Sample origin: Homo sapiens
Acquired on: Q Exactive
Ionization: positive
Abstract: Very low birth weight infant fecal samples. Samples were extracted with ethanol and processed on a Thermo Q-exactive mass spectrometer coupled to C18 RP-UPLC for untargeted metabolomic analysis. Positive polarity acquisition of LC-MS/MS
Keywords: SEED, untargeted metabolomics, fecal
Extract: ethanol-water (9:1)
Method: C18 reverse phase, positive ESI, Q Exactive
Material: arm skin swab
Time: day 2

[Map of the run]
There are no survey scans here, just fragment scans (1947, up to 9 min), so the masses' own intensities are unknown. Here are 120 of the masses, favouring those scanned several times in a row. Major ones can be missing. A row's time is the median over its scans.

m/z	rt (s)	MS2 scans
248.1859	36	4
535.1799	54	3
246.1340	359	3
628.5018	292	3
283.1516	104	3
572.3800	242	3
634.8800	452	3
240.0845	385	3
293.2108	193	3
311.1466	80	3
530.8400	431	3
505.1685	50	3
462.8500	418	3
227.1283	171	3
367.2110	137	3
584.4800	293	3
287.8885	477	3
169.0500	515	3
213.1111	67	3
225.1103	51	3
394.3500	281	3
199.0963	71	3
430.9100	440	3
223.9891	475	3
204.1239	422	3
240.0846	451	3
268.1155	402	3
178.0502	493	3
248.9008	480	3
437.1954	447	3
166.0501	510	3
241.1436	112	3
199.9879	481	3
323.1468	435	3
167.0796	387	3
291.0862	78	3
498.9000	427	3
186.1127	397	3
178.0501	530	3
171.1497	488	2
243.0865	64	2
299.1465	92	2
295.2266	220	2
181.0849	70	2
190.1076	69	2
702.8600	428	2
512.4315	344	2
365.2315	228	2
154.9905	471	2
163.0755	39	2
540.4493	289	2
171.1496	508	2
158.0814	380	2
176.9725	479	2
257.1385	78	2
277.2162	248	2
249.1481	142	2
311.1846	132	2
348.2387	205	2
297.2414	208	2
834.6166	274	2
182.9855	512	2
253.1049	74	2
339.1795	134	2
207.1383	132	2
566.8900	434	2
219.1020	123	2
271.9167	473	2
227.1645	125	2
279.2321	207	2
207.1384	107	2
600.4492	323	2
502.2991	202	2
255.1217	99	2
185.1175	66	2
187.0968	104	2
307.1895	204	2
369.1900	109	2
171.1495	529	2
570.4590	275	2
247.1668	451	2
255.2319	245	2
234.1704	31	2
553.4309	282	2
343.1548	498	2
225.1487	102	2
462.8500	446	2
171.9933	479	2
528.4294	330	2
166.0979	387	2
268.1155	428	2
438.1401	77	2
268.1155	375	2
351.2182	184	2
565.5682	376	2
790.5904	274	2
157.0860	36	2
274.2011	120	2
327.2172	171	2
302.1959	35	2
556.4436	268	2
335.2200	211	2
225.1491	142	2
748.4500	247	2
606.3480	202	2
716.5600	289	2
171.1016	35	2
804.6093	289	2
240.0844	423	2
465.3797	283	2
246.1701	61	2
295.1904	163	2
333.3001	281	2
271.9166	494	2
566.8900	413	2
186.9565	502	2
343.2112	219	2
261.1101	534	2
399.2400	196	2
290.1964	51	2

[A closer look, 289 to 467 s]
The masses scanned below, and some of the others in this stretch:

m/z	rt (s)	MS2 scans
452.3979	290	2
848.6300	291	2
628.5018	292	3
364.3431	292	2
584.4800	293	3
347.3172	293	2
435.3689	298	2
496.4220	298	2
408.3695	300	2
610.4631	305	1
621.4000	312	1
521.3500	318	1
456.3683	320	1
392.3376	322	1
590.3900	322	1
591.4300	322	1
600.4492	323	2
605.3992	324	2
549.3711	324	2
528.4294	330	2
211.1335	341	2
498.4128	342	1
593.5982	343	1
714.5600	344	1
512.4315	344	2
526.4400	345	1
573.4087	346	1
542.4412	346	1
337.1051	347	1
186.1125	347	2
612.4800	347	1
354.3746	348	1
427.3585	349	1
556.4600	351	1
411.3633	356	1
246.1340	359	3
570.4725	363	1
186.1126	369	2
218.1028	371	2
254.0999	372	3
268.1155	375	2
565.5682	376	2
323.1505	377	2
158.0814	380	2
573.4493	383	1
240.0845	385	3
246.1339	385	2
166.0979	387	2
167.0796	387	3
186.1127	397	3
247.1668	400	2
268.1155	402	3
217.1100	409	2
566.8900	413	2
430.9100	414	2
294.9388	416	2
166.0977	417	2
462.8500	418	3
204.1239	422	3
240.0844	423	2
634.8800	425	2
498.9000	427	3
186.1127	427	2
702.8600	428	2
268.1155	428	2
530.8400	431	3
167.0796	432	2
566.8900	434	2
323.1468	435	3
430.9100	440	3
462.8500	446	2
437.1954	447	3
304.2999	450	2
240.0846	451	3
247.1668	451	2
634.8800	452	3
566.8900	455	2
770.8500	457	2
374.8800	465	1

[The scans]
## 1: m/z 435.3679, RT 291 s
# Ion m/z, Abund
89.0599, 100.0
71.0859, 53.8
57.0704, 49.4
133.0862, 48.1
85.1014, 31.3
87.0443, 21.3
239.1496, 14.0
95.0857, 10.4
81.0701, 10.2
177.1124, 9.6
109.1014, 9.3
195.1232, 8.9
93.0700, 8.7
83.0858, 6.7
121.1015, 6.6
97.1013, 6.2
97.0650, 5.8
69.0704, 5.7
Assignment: [M+H]+ of C24H50O6; a weak lead is CCCCCCCCCCCCCCOCCOCCOCCOCCOCCO or something close to it. Class: Organooxygen compounds.
Peaks:
- 239.1496: C10H23O6+
- 195.1232: C8H19O5+
- 109.1014: C8H13+
- 97.1013: C7H13+
- 97.0650: C6H9O+
- 95.0857: C7H11+
- 93.0700: C7H9+
- 87.0443: C4H7O2+
- 85.1014: C6H13+
- 83.0858: C6H11+
- 81.0701: C6H9+
- 71.0859: C5H11+
- 69.0704: C5H9+
- 57.0704: C4H9+

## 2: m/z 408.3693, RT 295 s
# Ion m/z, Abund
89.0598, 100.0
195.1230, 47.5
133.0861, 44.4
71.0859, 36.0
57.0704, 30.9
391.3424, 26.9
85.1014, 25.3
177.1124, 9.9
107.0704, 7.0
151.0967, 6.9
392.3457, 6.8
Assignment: [M+NH4]+ of C22H46O5; a weak lead is 2-[2-[2-(2-tetradecoxyethoxy)ethoxy]ethoxy]ethanol, CCCCCCCCCCCCCCOCCOCCOCCOCCO or something close to it. Class: Organooxygen compounds.
Peaks:
- 391.3424: C22H47O5+
- 195.1230: C8H19O5+
- 151.0967: C6H15O4+
- 107.0704: C4H11O3+
- 85.1014: C6H13+
- 71.0859: C5H11+
- 57.0704: C4H9+

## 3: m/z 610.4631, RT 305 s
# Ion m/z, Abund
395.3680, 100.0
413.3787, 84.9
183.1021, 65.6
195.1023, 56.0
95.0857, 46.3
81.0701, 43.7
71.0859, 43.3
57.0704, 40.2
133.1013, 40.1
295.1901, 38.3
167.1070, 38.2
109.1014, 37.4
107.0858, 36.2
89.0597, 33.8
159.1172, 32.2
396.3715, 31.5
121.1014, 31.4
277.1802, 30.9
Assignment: By mass alone: 159.1172 C12H15+, 133.1013 C10H13+, 109.1014 C8H13+, 107.0858 C8H11+, 95.0857 C7H11+, 89.0597 C4H9O2+, 81.0701 C6H9+, 71.0859 C5H11+, 57.0704 C4H9+.

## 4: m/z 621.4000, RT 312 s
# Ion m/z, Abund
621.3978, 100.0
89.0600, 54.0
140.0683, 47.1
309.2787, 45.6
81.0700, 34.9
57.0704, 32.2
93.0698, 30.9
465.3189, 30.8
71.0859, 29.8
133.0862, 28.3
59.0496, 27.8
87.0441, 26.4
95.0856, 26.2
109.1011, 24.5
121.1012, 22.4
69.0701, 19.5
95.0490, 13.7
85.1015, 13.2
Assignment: Tentative composition C35H57O9+.
Peaks:
- 621.3978: C35H57O9+ precursor
- 465.3189: C27H45O6+
- 309.2787: C20H37O2+
- 109.1011: C8H13+
- 95.0856: C7H11+
- 95.0490: C6H7O+
- 93.0698: C7H9+
- 87.0441: C4H7O2+
- 85.1015: C6H13+
- 81.0700: C6H9+
- 71.0859: C5H11+
- 69.0701: C5H9+
- 59.0496: C3H7O+
- 57.0704: C4H9+

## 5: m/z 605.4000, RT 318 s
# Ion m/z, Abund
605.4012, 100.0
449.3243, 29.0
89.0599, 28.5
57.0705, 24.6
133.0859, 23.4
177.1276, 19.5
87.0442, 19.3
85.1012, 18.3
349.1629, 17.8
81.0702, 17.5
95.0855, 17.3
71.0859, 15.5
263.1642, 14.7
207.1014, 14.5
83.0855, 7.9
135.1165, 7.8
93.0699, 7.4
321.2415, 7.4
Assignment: Tentative composition C33H58NaO8+.
Peaks:
- 605.4012: C33H58NaO8+ precursor
- 349.1629: C17H26NaO6+
- 263.1642: C16H23O3+
- 207.1014: C12H15O3+
- 177.1276: C12H17O+
- 135.1165: C10H15+
- 95.0855: C7H11+
- 93.0699: C7H9+
- 87.0442: C4H7O2+
- 85.1012: C6H13+
- 83.0855: C6H11+
- 81.0702: C6H9+
- 71.0859: C5H11+
- 57.0705: C4H9+

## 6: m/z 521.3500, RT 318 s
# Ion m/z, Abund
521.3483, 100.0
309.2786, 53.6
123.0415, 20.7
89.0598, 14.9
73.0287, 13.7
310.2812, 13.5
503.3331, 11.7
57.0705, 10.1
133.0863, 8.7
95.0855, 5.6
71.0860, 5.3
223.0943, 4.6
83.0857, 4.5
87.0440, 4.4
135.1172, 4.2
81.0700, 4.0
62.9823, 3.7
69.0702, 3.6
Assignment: By mass alone: 135.1172 C10H15+, 95.0855 C7H11+, 89.0598 C4H9O2+, 87.0440 C4H7O2+, 83.0857 C6H11+, 81.0700 C6H9+, 73.0287 C3H5O2+, 71.0860 C5H11+, 69.0702 C5H9+, 57.0705 C4H9+.

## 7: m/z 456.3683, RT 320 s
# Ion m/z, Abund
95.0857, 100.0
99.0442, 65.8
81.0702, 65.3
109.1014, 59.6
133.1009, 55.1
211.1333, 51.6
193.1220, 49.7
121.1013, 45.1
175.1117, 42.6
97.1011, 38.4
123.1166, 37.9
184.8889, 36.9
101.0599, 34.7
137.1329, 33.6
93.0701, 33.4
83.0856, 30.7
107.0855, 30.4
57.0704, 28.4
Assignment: Tentative composition C26H50NO5+. This ion alone may not settle the call.
Peaks:
- 211.1333: C12H19O3+
- 193.1220: C12H17O2+
- 175.1117: C12H15O+
- 137.1329: C10H17+
- 133.1009: C10H13+
- 123.1166: C9H15+
- 109.1014: C8H13+
- 107.0855: C8H11+
- 101.0599: C5H9O2+
- 99.0442: C5H7O2+
- 97.1011: C7H13+
- 95.0857: C7H11+
- 93.0701: C7H9+
- 83.0856: C6H11+
- 81.0702: C6H9+
- 57.0704: C4H9+

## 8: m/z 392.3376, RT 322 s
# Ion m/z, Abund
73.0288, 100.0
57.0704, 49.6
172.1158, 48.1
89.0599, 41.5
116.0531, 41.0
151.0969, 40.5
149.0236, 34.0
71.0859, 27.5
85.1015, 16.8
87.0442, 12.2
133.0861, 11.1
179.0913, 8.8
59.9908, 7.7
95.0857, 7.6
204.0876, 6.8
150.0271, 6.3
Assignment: C21H46NO5+; most likely C21H42O5 as [M+NH4]+. No structure assigned.
Peaks:
- 179.0913: C7H15O5+
- 151.0969: C6H15O4+
- 95.0857: C7H11+
- 87.0442: C4H7O2+
- 85.1015: C6H13+
- 73.0288: C3H5O2+
- 71.0859: C5H11+
- 57.0704: C4H9+
Chance of each structure for C21H42O5 [M+NH4]+:
- CCCCCCCCCCCCCCOCCOCCOCCOC=O (in silico), p=0.17
- not listed, p=0.83

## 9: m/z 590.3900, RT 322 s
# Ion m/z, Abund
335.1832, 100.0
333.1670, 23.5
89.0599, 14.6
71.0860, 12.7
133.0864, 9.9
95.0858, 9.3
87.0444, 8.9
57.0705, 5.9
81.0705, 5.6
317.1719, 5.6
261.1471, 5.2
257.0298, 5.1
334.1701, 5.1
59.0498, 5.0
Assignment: By mass alone: 95.0858 C7H11+, 89.0599 C4H9O2+, 87.0444 C4H7O2+, 81.0705 C6H9+, 71.0860 C5H11+, 57.0705 C4H9+.

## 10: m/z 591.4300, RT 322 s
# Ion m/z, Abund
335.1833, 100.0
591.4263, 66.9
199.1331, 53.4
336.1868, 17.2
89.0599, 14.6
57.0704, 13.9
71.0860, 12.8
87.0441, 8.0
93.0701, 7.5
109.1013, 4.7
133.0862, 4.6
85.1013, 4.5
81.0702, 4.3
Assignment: Tentative composition C35H59O7+. This scan alone may not settle the call.

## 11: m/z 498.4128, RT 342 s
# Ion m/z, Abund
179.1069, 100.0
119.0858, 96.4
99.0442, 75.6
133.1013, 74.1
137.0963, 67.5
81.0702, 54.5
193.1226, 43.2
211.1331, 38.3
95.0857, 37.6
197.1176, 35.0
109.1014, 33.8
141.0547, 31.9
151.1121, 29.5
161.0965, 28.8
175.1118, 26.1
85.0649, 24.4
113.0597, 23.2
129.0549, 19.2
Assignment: Tentative composition C29H56NO5+. This ion alone may not settle the call.
Peaks:
- 211.1331: C12H19O3+
- 197.1176: C11H17O3+
- 193.1226: C12H17O2+
- 179.1069: C11H15O2+
- 175.1118: C12H15O+
- 161.0965: C11H13O+
- 151.1121: C10H15O+
- 141.0547: C7H9O3+
- 137.0963: C9H13O+
- 133.1013: C10H13+
- 129.0549: C6H9O3+
- 119.0858: C9H11+
- 113.0597: C6H9O2+
- 109.1014: C8H13+
- 99.0442: C5H7O2+
- 95.0857: C7H11+
- 85.0649: C5H9O+
- 81.0702: C6H9+

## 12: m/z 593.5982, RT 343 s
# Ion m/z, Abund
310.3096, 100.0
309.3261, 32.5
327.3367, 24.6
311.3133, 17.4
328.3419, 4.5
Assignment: Likely CCCCCCCCCCCCCCCCCC(=O)NCCNC(=O)CCCCCCCCCCCCCCCCC or a close isomer (C38H76N2O2, [M+H]+).
Peaks:
- 327.3367: C20H43N2O+
- 310.3096: C20H40NO+
- 309.3261: C20H41N2+

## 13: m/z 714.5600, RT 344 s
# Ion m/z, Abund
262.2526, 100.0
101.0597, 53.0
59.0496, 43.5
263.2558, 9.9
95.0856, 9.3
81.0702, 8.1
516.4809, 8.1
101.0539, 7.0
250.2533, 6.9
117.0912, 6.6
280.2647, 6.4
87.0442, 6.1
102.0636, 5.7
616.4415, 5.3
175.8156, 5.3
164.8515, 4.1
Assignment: By mass alone: 95.0856 C7H11+, 87.0442 C4H7O2+, 81.0702 C6H9+, 59.0496 C3H7O+.

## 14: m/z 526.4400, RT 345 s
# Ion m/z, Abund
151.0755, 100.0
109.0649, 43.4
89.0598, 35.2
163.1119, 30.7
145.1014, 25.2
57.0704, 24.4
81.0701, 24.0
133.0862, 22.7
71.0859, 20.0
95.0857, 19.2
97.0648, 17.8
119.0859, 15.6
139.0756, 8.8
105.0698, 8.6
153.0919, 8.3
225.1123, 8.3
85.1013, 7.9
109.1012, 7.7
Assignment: By mass alone: 145.1014 C11H13+, 119.0859 C9H11+, 109.1012 C8H13+, 105.0698 C8H9+, 95.0857 C7H11+, 89.0598 C4H9O2+, 85.1013 C6H13+, 81.0701 C6H9+, 71.0859 C5H11+, 57.0704 C4H9+.

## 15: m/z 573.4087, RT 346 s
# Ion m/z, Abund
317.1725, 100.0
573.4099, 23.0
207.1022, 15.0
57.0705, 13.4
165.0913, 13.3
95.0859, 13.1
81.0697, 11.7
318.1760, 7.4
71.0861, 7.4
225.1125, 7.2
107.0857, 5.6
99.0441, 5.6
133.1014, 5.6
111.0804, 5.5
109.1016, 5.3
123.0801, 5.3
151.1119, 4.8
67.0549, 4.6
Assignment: By mass alone: 133.1014 C10H13+, 109.1016 C8H13+, 107.0857 C8H11+, 95.0859 C7H11+, 81.0697 C6H9+, 71.0861 C5H11+, 57.0705 C4H9+.

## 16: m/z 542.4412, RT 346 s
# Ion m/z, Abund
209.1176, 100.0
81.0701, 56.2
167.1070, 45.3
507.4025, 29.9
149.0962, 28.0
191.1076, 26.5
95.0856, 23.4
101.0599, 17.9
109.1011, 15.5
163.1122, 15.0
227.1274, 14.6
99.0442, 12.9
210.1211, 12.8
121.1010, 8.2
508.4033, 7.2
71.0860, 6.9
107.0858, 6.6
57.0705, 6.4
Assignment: C31H60NO6+; most likely C31H56O6 as [M+NH4]+. No structure assigned. This scan alone may not settle the call.
Peaks:
- 507.4025: C31H55O5+
- 227.1274: C12H19O4+
- 209.1176: C12H17O3+
- 191.1076: C12H15O2+
- 167.1070: C10H15O2+
- 163.1122: C11H15O+
- 149.0962: C10H13O+
- 109.1011: C8H13+
- 107.0858: C8H11+
- 101.0599: C5H9O2+
- 99.0442: C5H7O2+
- 95.0856: C7H11+
- 81.0701: C6H9+
- 71.0860: C5H11+
- 57.0705: C4H9+

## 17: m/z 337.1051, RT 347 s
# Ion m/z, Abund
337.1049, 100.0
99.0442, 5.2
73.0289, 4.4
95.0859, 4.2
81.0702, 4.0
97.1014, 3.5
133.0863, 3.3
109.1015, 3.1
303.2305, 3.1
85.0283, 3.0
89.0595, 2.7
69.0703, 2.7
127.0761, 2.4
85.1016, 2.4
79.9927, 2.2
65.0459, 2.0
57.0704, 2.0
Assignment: Tentative composition C18H18NaO5+. This scan alone may not settle the call.
Peaks:
- 337.1049: C18H18NaO5+ precursor
- 127.0761: C7H11O2+
- 109.1015: C8H13+
- 99.0442: C5H7O2+
- 97.1014: C7H13+
- 95.0859: C7H11+
- 85.1016: C6H13+
- 85.0283: C4H5O2+
- 81.0702: C6H9+
- 73.0289: C3H5O2+
- 69.0703: C5H9+
- 57.0704: C4H9+

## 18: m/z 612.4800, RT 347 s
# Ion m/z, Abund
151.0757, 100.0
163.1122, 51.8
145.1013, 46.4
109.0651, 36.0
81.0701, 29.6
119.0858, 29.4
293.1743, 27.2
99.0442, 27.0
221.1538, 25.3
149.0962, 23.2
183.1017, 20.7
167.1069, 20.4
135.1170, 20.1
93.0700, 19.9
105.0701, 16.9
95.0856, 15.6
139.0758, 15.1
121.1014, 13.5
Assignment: C35H66NO7+; most likely C35H62O7 as [M+NH4]+. No structure assigned. This scan alone may not settle the call.
Peaks:
- 293.1743: C17H25O4+
- 221.1538: C14H21O2+
- 183.1017: C10H15O3+
- 167.1069: C10H15O2+
- 163.1122: C11H15O+
- 151.0757: C9H11O2+
- 149.0962: C10H13O+
- 145.1013: C11H13+
- 139.0758: C8H11O2+
- 135.1170: C10H15+
- 119.0858: C9H11+
- 109.0651: C7H9O+
- 105.0701: C8H9+
- 99.0442: C5H7O2+
- 95.0856: C7H11+
- 93.0700: C7H9+
- 81.0701: C6H9+

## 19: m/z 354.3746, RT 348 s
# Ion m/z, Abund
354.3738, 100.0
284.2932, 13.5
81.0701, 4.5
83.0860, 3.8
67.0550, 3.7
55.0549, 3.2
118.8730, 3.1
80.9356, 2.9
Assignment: The ion is C23H48NO+. This scan alone may not settle the call.

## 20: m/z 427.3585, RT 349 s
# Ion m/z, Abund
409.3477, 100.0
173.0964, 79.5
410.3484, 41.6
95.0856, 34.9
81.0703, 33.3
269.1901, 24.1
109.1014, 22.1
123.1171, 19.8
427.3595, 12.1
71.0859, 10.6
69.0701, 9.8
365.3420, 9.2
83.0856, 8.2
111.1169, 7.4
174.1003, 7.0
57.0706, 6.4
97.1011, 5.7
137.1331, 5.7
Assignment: C29H47O2+; most likely C29H46O2 as [M+H]+. No structure assigned. Class: Steroids and steroid derivatives.
Peaks:
- 427.3595: C29H47O2+ precursor
- 409.3477: C29H45O+
- 269.1901: C19H25O+
- 173.0964: C12H13O+
- 137.1331: C10H17+
- 123.1171: C9H15+
- 111.1169: C8H15+
- 109.1014: C8H13+
- 97.1011: C7H13+
- 95.0856: C7H11+
- 83.0856: C6H11+
- 81.0703: C6H9+
- 71.0859: C5H11+
- 69.0701: C5H9+
- 57.0706: C4H9+

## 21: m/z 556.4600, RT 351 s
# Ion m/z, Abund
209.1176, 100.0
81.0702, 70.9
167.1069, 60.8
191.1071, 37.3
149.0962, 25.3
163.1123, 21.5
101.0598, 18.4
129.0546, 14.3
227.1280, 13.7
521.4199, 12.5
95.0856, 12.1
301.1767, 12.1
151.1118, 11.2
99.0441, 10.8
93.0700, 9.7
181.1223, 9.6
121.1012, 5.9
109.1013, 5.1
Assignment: C32H62NO6+; most likely C32H58O6 as [M+NH4]+. No structure assigned.
Peaks:
- 521.4199: C32H57O5+
- 227.1280: C12H19O4+
- 209.1176: C12H17O3+
- 191.1071: C12H15O2+
- 181.1223: C11H17O2+
- 167.1069: C10H15O2+
- 163.1123: C11H15O+
- 151.1118: C10H15O+
- 149.0962: C10H13O+
- 129.0546: C6H9O3+
- 109.1013: C8H13+
- 101.0598: C5H9O2+
- 99.0441: C5H7O2+
- 95.0856: C7H11+
- 93.0700: C7H9+
- 81.0702: C6H9+

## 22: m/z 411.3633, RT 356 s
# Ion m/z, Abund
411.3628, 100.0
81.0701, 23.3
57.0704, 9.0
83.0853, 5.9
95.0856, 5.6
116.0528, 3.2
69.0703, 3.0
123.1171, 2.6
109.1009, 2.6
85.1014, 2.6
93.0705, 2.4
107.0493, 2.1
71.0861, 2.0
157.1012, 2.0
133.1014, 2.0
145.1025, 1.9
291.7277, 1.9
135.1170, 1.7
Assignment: C29H47O+; most likely C29H46O as [M+H]+. No structure assigned.
Peaks:
- 411.3628: C29H47O+ precursor
- 157.1012: C12H13+
- 145.1025: C11H13+
- 135.1170: C10H15+
- 133.1014: C10H13+
- 123.1171: C9H15+
- 109.1009: C8H13+
- 107.0493: C7H7O+
- 95.0856: C7H11+
- 93.0705: C7H9+
- 85.1014: C6H13+
- 83.0853: C6H11+
- 81.0701: C6H9+
- 71.0861: C5H11+
- 69.0703: C5H9+
- 57.0704: C4H9+
Chance of each structure:
- Stigmasta-3,5-dien-7-one, CCC(CCC(C)C1CCC2C3C(=O)C=C4C=CCCC4(C)C3CCC12C)C(C)C as [M+H]+, p=0.32
- CCC(CCC(C)C1CCC2C3C(=O)C=C4CC(O)CCC4(C)C3CCC12C)C(C)C as [M+H-H2O]+, p=0.06
- Stigmasta-4,6-dien-3-one, CCC(CCC(C)C1CCC2C3C=CC4=CC(=O)CCC4(C)C3CCC12C)C(C)C as [M+H]+, p=0.04
- not listed, p=0.58

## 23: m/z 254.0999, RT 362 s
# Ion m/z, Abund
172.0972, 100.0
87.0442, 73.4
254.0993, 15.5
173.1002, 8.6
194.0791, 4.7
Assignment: [M+Na]+ of C10H17NO5; best candidate, uncertain: 2-[acetyl(2-acetyloxyethyl)amino]ethyl acetate, CC(=O)OCCN(CCOC(C)=O)C(C)=O. Class: Carboxylic acids and derivatives.
Peaks:
- 254.0993: C10H17NNaO5+ precursor
- 194.0791: C8H13NNaO3+
- 172.0972: C8H14NO3+
- 87.0442: C4H7O2+
Chance of each structure for C10H17NO5 [M+Na]+:
- 2-[acetyl(2-acetyloxyethyl)amino]ethyl acetate, CC(=O)OCCN(CCOC(C)=O)C(C)=O, p=0.64
- not listed, p=0.36

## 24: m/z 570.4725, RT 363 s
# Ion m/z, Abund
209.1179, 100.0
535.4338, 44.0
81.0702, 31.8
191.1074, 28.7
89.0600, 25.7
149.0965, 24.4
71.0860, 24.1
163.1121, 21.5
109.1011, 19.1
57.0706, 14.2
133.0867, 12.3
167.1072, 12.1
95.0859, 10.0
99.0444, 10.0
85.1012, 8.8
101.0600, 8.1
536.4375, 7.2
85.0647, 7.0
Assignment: Tentative composition C33H64NO6+.
Peaks:
- 535.4338: C33H59O5+
- 209.1179: C12H17O3+
- 191.1074: C12H15O2+
- 167.1072: C10H15O2+
- 163.1121: C11H15O+
- 149.0965: C10H13O+
- 109.1011: C8H13+
- 101.0600: C5H9O2+
- 99.0444: C5H7O2+
- 95.0859: C7H11+
- 85.1012: C6H13+
- 85.0647: C5H9O+
- 81.0702: C6H9+
- 71.0860: C5H11+
- 57.0706: C4H9+

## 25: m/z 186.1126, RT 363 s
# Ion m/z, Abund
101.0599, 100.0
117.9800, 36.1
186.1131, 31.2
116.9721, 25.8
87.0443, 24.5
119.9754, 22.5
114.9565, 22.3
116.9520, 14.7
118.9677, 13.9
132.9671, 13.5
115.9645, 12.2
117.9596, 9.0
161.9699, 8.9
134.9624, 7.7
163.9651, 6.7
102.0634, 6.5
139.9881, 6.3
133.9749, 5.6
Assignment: Tentative composition C9H16NO3+. Some main peaks are unassigned, so the spectrum may be mixed.

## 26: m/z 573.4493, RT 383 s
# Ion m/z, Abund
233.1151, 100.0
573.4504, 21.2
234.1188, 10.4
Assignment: Tentative composition C36H61O5+. This scan alone may not settle the call.

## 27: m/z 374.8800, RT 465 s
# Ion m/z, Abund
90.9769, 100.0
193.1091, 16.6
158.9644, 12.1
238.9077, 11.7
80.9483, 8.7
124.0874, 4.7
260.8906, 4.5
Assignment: Likely inorganic or metal-containing ion.

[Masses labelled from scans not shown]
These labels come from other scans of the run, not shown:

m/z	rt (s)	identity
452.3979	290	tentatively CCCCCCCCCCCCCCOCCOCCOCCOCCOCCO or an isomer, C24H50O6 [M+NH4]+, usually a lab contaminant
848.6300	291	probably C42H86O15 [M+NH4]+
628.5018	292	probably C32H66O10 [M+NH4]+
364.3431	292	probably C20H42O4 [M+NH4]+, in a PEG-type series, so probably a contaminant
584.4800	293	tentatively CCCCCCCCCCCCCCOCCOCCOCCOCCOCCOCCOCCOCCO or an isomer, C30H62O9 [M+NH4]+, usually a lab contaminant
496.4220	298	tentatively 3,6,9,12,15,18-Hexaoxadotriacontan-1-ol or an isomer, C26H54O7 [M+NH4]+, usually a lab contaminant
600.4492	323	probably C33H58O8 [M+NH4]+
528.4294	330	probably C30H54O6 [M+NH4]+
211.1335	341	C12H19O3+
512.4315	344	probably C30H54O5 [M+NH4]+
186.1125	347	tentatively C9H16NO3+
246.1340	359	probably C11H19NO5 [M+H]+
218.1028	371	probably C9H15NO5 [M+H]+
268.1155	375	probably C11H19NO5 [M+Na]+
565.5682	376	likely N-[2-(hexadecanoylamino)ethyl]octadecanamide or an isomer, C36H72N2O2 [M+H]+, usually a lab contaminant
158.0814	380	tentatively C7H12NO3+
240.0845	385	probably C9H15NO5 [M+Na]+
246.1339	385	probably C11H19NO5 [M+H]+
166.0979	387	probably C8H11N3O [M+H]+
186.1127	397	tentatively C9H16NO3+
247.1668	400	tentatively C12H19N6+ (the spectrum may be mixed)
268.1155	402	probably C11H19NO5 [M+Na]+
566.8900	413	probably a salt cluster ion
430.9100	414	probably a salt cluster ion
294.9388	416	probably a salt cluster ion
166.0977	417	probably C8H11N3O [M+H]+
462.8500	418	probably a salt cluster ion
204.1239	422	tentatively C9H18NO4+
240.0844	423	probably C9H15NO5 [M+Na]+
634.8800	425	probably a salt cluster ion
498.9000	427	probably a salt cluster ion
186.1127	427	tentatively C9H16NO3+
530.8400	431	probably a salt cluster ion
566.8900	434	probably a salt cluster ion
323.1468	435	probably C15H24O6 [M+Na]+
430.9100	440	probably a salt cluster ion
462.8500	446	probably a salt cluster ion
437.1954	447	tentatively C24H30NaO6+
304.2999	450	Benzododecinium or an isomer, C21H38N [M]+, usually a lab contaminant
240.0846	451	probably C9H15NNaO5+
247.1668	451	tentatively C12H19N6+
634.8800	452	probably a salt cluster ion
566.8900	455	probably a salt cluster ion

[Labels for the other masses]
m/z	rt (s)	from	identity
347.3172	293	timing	probably [M+H]+ of the molecule that gives 364.3431 (C20H42O4), in a PEG-type series, so probably a contaminant
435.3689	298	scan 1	tentatively CCCCCCCCCCCCCCOCCOCCOCCOCCOCCO or an isomer, C24H50O6 [M+H]+, usually a lab contaminant
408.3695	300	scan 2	tentatively 2-[2-[2-(2-tetradecoxyethoxy)ethoxy]ethoxy]ethanol or an isomer, C22H46O5 [M+NH4]+, usually a lab contaminant
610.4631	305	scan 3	unassigned
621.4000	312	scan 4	tentatively C35H57O9+
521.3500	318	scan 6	unassigned
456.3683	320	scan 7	tentatively C26H50NO5+
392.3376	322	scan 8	probably C21H42O5 [M+NH4]+
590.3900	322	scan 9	unassigned
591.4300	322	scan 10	tentatively C35H59O7+
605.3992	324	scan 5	tentatively C33H58NaO8+
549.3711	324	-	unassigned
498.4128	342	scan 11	tentatively C29H56NO5+
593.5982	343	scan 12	likely CCCCCCCCCCCCCCCCCC(=O)NCCNC(=O)CCCCCCCCCCCCCCCCC or an isomer, C38H76N2O2 [M+H]+, usually a lab contaminant
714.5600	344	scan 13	unassigned
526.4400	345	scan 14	unassigned
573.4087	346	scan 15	unassigned
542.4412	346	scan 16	probably C31H56O6 [M+NH4]+
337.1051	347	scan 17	tentatively C18H18NaO5+
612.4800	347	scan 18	probably C35H62O7 [M+NH4]+
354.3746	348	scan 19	probably C23H48NO+
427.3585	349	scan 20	probably C29H46O2 [M+H]+
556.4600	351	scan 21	probably C32H58O6 [M+NH4]+
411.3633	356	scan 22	probably C29H46O [M+H]+
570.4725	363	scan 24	tentatively C33H64NO6+
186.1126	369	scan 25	tentatively C9H16NO3+ (the spectrum may be mixed)
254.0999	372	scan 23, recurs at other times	tentatively 2-[acetyl(2-acetyloxyethyl)amino]ethyl acetate, C10H17NO5 [M+Na]+, usually a lab contaminant (perhaps background, or a peak's tail)
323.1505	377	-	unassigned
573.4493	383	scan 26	tentatively C36H61O5+
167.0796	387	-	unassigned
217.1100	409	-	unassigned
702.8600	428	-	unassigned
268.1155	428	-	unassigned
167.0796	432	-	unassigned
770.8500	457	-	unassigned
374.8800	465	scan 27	probably an inorganic or metal-containing ion

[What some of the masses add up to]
- At 292 s, 2 masses probably come from one molecule, C20H42O4, in a PEG-type series, so probably a contaminant: 364.3431 [M+NH4]+ and 347.3172 [M+H]+.